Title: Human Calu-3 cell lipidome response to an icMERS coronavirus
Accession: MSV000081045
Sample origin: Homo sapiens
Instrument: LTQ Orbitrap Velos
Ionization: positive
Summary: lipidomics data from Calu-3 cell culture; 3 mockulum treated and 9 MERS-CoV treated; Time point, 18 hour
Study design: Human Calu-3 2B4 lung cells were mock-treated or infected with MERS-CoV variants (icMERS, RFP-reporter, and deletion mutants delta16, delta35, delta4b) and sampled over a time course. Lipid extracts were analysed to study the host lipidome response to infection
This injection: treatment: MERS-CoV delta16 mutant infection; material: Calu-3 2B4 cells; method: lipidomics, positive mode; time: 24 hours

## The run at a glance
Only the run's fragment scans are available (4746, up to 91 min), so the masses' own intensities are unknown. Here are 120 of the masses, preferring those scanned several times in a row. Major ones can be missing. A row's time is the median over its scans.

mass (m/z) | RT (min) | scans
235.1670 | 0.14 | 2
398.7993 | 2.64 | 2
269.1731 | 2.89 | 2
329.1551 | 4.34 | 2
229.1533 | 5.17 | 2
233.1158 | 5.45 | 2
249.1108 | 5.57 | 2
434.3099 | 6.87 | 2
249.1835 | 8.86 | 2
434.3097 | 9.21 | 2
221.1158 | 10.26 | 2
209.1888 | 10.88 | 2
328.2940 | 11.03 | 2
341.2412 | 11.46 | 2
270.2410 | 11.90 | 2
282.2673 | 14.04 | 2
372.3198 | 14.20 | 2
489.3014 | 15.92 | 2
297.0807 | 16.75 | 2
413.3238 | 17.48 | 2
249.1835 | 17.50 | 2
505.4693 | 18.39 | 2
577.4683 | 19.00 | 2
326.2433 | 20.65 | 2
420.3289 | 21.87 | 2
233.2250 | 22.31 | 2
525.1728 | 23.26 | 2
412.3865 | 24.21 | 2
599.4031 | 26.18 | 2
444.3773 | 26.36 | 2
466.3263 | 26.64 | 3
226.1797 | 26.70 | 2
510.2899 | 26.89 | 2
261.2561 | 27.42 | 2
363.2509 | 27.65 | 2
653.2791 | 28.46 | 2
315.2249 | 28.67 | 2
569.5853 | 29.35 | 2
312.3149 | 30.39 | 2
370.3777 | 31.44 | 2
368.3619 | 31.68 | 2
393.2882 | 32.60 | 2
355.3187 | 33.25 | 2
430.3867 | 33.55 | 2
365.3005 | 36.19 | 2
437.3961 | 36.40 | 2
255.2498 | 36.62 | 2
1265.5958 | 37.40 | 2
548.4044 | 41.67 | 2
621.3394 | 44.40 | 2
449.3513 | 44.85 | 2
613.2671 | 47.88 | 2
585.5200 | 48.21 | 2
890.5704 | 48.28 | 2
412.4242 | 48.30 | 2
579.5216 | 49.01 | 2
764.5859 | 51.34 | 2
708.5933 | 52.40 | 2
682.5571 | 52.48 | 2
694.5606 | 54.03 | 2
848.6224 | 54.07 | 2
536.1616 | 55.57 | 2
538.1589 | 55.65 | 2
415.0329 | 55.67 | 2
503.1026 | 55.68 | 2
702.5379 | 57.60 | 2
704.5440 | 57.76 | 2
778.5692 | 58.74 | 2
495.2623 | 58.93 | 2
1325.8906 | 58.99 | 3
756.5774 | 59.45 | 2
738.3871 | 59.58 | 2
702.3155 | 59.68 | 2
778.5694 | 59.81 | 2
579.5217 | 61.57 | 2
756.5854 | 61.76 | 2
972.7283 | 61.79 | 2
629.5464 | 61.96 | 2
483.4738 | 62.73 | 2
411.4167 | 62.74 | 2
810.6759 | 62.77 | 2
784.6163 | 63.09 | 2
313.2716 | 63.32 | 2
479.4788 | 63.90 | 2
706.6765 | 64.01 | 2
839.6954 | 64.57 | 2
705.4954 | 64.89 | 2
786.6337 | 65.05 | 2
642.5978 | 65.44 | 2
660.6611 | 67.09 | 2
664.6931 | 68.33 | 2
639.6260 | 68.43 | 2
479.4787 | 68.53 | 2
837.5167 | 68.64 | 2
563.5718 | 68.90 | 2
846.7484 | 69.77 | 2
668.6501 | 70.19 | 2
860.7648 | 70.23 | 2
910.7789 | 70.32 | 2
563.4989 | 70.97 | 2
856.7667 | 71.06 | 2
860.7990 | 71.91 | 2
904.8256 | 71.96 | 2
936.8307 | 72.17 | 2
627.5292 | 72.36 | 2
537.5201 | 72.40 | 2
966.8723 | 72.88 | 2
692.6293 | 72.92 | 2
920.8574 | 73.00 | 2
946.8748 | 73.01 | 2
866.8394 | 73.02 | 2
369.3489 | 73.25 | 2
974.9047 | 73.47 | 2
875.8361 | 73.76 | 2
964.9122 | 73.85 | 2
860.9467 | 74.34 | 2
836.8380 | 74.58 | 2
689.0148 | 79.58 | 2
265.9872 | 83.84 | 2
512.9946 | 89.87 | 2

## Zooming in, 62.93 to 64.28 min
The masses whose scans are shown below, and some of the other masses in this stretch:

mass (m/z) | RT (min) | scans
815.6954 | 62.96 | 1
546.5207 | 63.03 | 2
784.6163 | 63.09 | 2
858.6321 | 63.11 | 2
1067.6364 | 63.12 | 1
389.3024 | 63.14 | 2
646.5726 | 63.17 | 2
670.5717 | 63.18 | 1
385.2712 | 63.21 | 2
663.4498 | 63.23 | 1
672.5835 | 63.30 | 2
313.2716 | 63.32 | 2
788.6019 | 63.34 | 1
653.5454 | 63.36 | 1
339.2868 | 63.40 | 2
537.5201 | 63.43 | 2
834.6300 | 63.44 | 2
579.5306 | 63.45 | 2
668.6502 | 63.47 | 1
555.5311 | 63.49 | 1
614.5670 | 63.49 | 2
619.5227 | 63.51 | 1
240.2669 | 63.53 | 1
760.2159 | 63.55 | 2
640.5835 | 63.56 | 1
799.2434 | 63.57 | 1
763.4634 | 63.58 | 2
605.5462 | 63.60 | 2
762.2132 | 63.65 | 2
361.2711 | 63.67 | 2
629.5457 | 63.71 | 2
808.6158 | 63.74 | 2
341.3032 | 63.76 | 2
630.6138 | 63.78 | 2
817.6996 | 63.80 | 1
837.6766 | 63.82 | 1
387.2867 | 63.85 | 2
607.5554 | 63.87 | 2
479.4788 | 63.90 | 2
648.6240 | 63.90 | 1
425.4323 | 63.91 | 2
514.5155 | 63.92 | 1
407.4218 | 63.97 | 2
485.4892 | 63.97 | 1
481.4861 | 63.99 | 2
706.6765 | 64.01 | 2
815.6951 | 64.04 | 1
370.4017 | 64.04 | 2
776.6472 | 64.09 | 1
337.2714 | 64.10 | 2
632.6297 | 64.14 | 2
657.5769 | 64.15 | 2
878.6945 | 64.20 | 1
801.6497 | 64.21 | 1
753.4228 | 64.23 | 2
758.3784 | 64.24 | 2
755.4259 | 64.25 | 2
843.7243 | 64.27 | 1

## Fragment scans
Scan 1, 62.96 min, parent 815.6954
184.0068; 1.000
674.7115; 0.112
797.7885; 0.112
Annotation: Best ion formula, uncertain: C47H96N2O6P+.

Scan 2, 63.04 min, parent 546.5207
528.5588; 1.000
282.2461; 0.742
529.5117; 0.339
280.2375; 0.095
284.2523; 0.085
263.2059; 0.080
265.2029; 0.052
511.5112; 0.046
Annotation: Reads as inorganic or metal-containing ion.

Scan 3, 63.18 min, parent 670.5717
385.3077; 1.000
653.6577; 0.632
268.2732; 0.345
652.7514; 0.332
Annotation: Best ion formula, uncertain: C43H76NO4+. This scan alone may not settle the call.

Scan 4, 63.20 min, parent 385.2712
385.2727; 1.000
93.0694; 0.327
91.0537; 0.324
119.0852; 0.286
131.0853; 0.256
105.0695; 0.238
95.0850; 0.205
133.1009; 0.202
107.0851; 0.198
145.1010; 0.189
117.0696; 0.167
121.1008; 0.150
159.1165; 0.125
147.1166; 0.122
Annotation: Composition C25H37O3+; not identified further.
Peaks: 385.2727 C25H37O3+ precursor | 159.1165 C12H15+ | 147.1166 C11H15+ | 145.1010 C11H13+ | 133.1009 C10H13+ | 131.0853 C10H11+ | 121.1008 C9H13+ | 119.0852 C9H11+ | 117.0696 C9H9+ | 107.0851 C8H11+ | 105.0695 C8H9+ | 95.0850 C7H11+ | 93.0694 C7H9+ | 91.0537 C7H7+

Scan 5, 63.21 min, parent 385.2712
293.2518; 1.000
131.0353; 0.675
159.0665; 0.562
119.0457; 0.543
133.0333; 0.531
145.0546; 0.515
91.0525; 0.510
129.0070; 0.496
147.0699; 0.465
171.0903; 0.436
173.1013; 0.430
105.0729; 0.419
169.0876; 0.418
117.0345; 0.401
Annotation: Composition C25H37O3+; not identified further. This scan alone may not settle the call. Much of the strong signal is not assigned to this ion.

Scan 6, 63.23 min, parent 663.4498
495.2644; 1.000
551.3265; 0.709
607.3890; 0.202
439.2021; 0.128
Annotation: [M+H]+ of C42H63O4P; probably Tris(2,4-di-tert-butylphenyl)phosphate, CC(C)(C)c1ccc(OP(=O)(Oc2ccc(C(C)(C)C)cc2C(C)(C)C)Oc2ccc(C(C)(C)C)cc2C(C)(C)C)c(C(C)(C)C)c1 or a near isomer. Likely class: Organic phosphoric acids and derivatives.
Peaks: 607.3890 C38H56O4P+ (C4H8 lost) | 551.3265 C34H48O4P+ (C8H16 lost) | 495.2644 C30H40O4P+ (C12H24 lost) | 439.2021 C26H32O4P+
Structure candidates for C42H63O4P [M+H]+, most likely first: Tris(2,4-di-tert-butylphenyl)phosphate, CC(C)(C)c1ccc(OP(=O)(Oc2ccc(C(C)(C)C)cc2C(C)(C)C)Oc2ccc(C(C)(C)C)cc2C(C)(C)C)c(C(C)(C)C)c1 40% | tris(3,5-ditert-butylphenyl) phosphate, CC(C)(C)c1cc(OP(=O)(Oc2cc(C(C)(C)C)cc(C(C)(C)C)c2)Oc2cc(C(C)(C)C)cc(C(C)(C)C)c2)cc(C(C)(C)C)c1 4% | not listed 56%

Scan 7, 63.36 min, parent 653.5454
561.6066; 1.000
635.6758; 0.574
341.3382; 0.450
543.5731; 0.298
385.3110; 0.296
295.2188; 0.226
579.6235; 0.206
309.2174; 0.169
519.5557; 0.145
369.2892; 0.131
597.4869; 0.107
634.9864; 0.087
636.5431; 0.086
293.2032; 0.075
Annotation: Best ion formula, uncertain: C43H73O4+. This scan alone may not settle the call.

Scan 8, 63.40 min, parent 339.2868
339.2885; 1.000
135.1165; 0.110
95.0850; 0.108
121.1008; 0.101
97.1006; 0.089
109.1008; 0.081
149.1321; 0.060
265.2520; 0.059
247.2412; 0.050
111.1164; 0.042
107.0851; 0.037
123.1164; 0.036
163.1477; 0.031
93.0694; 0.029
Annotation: Ion C21H39O3+, likely [M+H-H2O]+ of C21H40O4; structure open.
Peaks: 339.2885 C21H39O3+ precursor | 265.2520 C18H33O+ (C3H6O2 lost) | 247.2412 C18H31+ (C3H8O3 lost) | 163.1477 C12H19+ (C9H20O3 lost) | 149.1321 C11H17+ (C10H22O3 lost) | 135.1165 C10H15+ | 123.1164 C9H15+ | 121.1008 C9H13+ | 111.1164 C8H15+ | 109.1008 C8H13+ | 107.0851 C8H11+ | 97.1006 C7H13+ | 95.0850 C7H11+ | 93.0694 C7H9+

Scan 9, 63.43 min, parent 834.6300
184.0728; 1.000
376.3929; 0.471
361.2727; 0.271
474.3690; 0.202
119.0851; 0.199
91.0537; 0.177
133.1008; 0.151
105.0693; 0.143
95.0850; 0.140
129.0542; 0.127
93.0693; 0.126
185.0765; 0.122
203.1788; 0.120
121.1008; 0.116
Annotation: Composition C49H89NO7P+; not identified further. Likely class: Glycerophospholipids.
Peaks: 474.3690 C26H53NO4P+ | 376.3929 C26H50N+ | 361.2727 C23H37O3+ | 203.1788 C15H23+ | 184.0728 C5H15NO4P+ | 133.1008 C10H13+ | 129.0542 C6H9O3+ | 121.1008 C9H13+ | 119.0851 C9H11+ | 105.0693 C8H9+ | 95.0850 C7H11+ | 93.0693 C7H9+ | 91.0537 C7H7+

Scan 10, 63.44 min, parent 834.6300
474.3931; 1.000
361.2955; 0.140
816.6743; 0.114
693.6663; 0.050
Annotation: Composition C49H89NO7P+; not identified further. Likely class: Glycerophospholipids. This scan alone may not settle the call.
Peaks: 474.3931 C30H52NO3+ | 361.2955 C23H39NO2+•

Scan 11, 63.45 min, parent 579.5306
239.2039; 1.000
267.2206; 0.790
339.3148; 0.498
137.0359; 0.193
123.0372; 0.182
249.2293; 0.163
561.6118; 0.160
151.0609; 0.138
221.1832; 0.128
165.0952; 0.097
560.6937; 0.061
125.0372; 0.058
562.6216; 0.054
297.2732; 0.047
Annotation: Composition C37H71O4+; not identified further. This scan alone may not settle the call.

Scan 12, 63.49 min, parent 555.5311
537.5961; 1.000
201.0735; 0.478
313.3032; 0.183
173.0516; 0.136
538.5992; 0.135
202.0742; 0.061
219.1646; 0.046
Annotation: Best ion formula, uncertain: C35H71O4+. This scan alone may not settle the call.

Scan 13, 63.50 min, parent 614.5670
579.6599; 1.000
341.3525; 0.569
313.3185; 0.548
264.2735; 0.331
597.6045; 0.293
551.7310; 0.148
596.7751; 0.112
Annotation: Best ion formula, uncertain: C37H76NO5+. This scan alone may not settle the call. Much of the strong signal is not assigned to this ion.

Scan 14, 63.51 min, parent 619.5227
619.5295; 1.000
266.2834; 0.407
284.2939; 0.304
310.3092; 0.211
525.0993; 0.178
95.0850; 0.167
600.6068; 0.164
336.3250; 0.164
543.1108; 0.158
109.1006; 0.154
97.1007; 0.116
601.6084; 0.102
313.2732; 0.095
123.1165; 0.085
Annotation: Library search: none. Ranked ion formulas (unconfirmed): C34H71N2O7+, score 0.11. Low-mass fragments fit 123.1165 C9H15+, 109.1006 C8H13+, 97.1007 C7H13+, 95.0850 C7H11+.

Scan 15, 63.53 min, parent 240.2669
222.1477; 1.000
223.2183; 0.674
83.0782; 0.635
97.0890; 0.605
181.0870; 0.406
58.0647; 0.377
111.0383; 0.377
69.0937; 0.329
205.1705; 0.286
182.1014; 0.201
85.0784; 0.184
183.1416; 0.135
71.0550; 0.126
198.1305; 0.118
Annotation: Best ion formula, uncertain: C16H34N+. Much of the strong signal is not assigned to this ion.

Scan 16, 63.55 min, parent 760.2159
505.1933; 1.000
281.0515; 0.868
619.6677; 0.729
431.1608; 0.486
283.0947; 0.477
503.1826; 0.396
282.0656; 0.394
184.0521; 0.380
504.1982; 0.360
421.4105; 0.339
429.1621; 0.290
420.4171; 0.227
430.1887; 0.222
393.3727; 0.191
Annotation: Reads as siloxane background ion. This scan alone may not settle the call.

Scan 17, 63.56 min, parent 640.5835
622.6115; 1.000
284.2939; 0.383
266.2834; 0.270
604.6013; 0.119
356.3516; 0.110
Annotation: Composition C39H78NO5+; not identified further. Much of the strong signal is not assigned to this ion.

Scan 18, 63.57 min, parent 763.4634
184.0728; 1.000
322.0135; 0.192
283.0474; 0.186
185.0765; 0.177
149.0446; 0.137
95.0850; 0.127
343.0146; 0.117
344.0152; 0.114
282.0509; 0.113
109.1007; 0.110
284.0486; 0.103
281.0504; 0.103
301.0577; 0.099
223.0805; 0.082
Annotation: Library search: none. No formula scored well. Low-mass fragments fit 109.1007 C8H13+, 95.0850 C7H11+.

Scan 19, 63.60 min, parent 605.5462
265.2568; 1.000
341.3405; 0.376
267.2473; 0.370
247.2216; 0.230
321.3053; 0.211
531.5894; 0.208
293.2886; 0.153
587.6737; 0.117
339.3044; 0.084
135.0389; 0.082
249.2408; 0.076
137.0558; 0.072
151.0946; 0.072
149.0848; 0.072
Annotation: Best ion formula, uncertain: C39H73O4+.

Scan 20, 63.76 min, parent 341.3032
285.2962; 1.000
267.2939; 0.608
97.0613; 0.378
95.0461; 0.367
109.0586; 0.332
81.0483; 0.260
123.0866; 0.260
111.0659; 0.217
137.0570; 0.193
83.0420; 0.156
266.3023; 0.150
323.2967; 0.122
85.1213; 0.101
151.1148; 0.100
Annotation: Composition C21H41O3+; not identified further. This scan alone may not settle the call. Much of the strong signal is not assigned to this ion.

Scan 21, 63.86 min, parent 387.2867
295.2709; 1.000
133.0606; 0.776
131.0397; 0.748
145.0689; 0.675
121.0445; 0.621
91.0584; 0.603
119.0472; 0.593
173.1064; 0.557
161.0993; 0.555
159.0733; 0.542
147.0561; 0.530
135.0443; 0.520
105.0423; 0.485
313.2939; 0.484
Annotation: Best ion formula, uncertain: C25H39O3+. Much of the strong signal is not assigned to this ion.

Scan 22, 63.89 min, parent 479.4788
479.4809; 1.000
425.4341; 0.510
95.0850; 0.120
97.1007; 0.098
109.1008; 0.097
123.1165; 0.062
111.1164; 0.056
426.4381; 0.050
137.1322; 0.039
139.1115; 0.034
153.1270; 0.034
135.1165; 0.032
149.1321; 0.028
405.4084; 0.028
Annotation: Best ion formula, uncertain: C32H63O2+.
Peaks: 479.4809 C32H63O2+ precursor | 425.4341 C28H57O2+ (C4H6 lost) | 405.4084 C28H53O+ (C4H10O lost) | 153.1270 C10H17O+ | 149.1321 C11H17+ | 139.1115 C9H15O+ | 137.1322 C10H17+ | 135.1165 C10H15+ | 123.1165 C9H15+ | 111.1164 C8H15+ | 109.1008 C8H13+ | 97.1007 C7H13+ | 95.0850 C7H11+

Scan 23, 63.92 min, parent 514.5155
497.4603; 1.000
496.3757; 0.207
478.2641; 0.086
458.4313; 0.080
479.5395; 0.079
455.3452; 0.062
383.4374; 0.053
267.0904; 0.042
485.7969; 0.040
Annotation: Best ion formula, uncertain: C32H68NO3+. This scan alone may not settle the call. Much of the strong signal is not assigned to this ion.

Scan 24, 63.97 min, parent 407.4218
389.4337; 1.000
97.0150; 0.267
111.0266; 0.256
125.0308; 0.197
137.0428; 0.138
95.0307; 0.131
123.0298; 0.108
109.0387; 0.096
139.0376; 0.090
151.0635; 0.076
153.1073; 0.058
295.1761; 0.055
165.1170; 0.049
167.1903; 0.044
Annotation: Composition C28H55O+; not identified further. This scan alone may not settle the call. Much of the strong signal is not assigned to this ion.

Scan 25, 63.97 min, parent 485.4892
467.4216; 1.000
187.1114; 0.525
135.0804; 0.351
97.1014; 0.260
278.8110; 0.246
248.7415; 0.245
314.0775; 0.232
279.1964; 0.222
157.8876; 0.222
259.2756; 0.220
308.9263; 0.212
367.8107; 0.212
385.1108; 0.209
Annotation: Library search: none. No formula scored well. Low-mass fragments fit 135.0804 C9H11O+, 97.1014 C7H13+.

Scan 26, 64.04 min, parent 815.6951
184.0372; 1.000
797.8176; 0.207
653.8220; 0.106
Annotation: Probably SM 42:1;O2, C47H96N2O6P, as [M]+.
Peaks: 184.0372 C4H11NO5P+

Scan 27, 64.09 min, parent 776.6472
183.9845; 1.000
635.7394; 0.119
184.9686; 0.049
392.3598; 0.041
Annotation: Best ion formula, uncertain: C44H91NO7P+. This scan alone may not settle the call. Much of the strong signal is not assigned to this ion.

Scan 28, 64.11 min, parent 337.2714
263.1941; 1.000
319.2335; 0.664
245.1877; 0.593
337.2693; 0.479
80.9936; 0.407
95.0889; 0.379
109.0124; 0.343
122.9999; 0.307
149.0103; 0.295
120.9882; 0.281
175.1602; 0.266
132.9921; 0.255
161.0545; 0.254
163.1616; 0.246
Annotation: Composition C21H37O3+; not identified further. This scan alone may not settle the call. Much of the strong signal is not assigned to this ion.

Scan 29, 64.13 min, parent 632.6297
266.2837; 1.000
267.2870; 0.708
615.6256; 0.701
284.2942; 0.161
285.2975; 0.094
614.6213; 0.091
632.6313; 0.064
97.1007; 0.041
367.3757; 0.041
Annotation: Ion C42H82NO2+, likely [M+H]+ of C42H81NO2; structure open.

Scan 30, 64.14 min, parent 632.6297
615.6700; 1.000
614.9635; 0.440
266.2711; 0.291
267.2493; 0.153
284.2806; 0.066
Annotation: Composition C42H82NO2+; not identified further. This scan alone may not settle the call. Much of the strong signal is not assigned to this ion.

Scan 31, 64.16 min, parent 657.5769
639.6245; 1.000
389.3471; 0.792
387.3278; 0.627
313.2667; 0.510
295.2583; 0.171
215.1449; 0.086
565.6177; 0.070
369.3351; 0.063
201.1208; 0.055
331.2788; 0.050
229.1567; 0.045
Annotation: Best ion formula, uncertain: C43H77O4+. Much of the strong signal is not assigned to this ion.

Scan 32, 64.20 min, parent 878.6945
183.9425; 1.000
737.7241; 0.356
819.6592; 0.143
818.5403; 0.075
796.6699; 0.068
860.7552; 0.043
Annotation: Best ion formula, uncertain: C52H97NO7P+. This ion alone may not settle the call.

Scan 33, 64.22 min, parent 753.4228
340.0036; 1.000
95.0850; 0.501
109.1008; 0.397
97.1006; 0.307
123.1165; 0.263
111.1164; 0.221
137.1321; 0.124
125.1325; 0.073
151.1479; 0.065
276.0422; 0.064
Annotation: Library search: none. No formula scored well. Low-mass fragments fit 151.1479 C11H19+, 137.1321 C10H17+, 125.1325 C9H17+, 123.1165 C9H15+, 111.1164 C8H15+, 109.1008 C8H13+, 97.1006 C7H13+, 95.0850 C7H11+.

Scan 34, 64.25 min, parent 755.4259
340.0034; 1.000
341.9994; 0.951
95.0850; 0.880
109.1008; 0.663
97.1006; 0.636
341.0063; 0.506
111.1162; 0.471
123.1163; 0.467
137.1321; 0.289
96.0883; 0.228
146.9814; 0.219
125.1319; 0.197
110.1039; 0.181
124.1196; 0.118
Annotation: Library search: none. No formula scored well. Low-mass fragments fit 137.1321 C10H17+, 125.1319 C9H17+, 123.1163 C9H15+, 111.1162 C8H15+, 109.1008 C8H13+, 97.1006 C7H13+, 95.0850 C7H11+.

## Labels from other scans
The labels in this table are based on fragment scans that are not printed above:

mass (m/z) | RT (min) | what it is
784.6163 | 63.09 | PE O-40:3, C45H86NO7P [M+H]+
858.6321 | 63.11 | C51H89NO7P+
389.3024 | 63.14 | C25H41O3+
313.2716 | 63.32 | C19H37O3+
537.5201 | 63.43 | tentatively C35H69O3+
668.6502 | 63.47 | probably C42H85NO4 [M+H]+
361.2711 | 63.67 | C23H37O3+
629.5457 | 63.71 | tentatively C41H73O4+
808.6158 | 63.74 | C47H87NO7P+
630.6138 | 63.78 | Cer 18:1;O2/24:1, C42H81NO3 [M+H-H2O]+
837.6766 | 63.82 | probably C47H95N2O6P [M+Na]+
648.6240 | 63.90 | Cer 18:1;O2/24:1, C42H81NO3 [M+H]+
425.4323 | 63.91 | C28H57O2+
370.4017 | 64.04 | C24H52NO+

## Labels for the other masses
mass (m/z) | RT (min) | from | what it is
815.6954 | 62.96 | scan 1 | tentatively C47H96N2O6P+
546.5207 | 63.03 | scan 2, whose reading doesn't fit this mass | unknown
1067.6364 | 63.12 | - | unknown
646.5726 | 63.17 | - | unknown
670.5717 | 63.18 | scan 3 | tentatively C43H76NO4+
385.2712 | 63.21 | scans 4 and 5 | C25H37O3+
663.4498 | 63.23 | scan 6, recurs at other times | likely Tris(2,4-di-tert-butylphenyl)phosphate or an isomer, C42H63O4P [M+H]+, usually a lab contaminant (perhaps background, or a peak's tail)
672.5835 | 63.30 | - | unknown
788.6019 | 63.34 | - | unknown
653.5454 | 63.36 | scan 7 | tentatively C43H73O4+
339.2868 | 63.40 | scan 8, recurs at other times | probably C21H40O4 [M+H-H2O]+ (perhaps background, or a peak's tail)
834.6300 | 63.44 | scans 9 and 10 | C49H89NO7P+
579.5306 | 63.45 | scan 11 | probably C37H71O4+
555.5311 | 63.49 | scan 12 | tentatively C35H71O4+
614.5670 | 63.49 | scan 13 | tentatively C37H76NO5+ (the spectrum may be mixed)
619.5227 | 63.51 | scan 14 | unknown
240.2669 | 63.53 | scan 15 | tentatively C16H34N+ (the spectrum may be mixed)
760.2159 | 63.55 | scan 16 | probably a siloxane background ion
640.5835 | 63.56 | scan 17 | probably C39H78NO5+ (the spectrum may be mixed)
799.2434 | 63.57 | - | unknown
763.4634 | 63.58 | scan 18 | unknown
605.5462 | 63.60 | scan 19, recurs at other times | tentatively C39H73O4+ (perhaps background, or a peak's tail)
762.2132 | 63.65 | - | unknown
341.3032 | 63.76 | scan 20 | probably C21H41O3+ (the spectrum may be mixed)
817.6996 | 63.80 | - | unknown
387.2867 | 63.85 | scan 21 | tentatively C25H39O3+ (the spectrum may be mixed)
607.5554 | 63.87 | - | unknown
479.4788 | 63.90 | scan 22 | tentatively C32H63O2+
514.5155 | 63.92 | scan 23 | tentatively C32H68NO3+ (the spectrum may be mixed)
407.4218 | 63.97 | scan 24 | probably C28H55O+ (the spectrum may be mixed)
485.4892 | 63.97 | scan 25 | unknown
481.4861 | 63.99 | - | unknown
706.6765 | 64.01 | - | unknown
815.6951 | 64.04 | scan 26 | likely SM 42:1;O2, C47H96N2O6P [M]+
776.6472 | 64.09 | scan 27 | tentatively C44H91NO7P+ (the spectrum may be mixed)
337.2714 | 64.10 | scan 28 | probably C21H37O3+ (the spectrum may be mixed)
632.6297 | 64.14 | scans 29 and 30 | probably C42H81NO2 [M+H]+
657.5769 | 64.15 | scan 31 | tentatively C43H77O4+ (the spectrum may be mixed)
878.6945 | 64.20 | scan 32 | tentatively C52H97NO7P+
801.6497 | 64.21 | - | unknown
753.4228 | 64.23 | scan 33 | unknown
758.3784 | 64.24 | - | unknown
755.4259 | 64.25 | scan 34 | unknown
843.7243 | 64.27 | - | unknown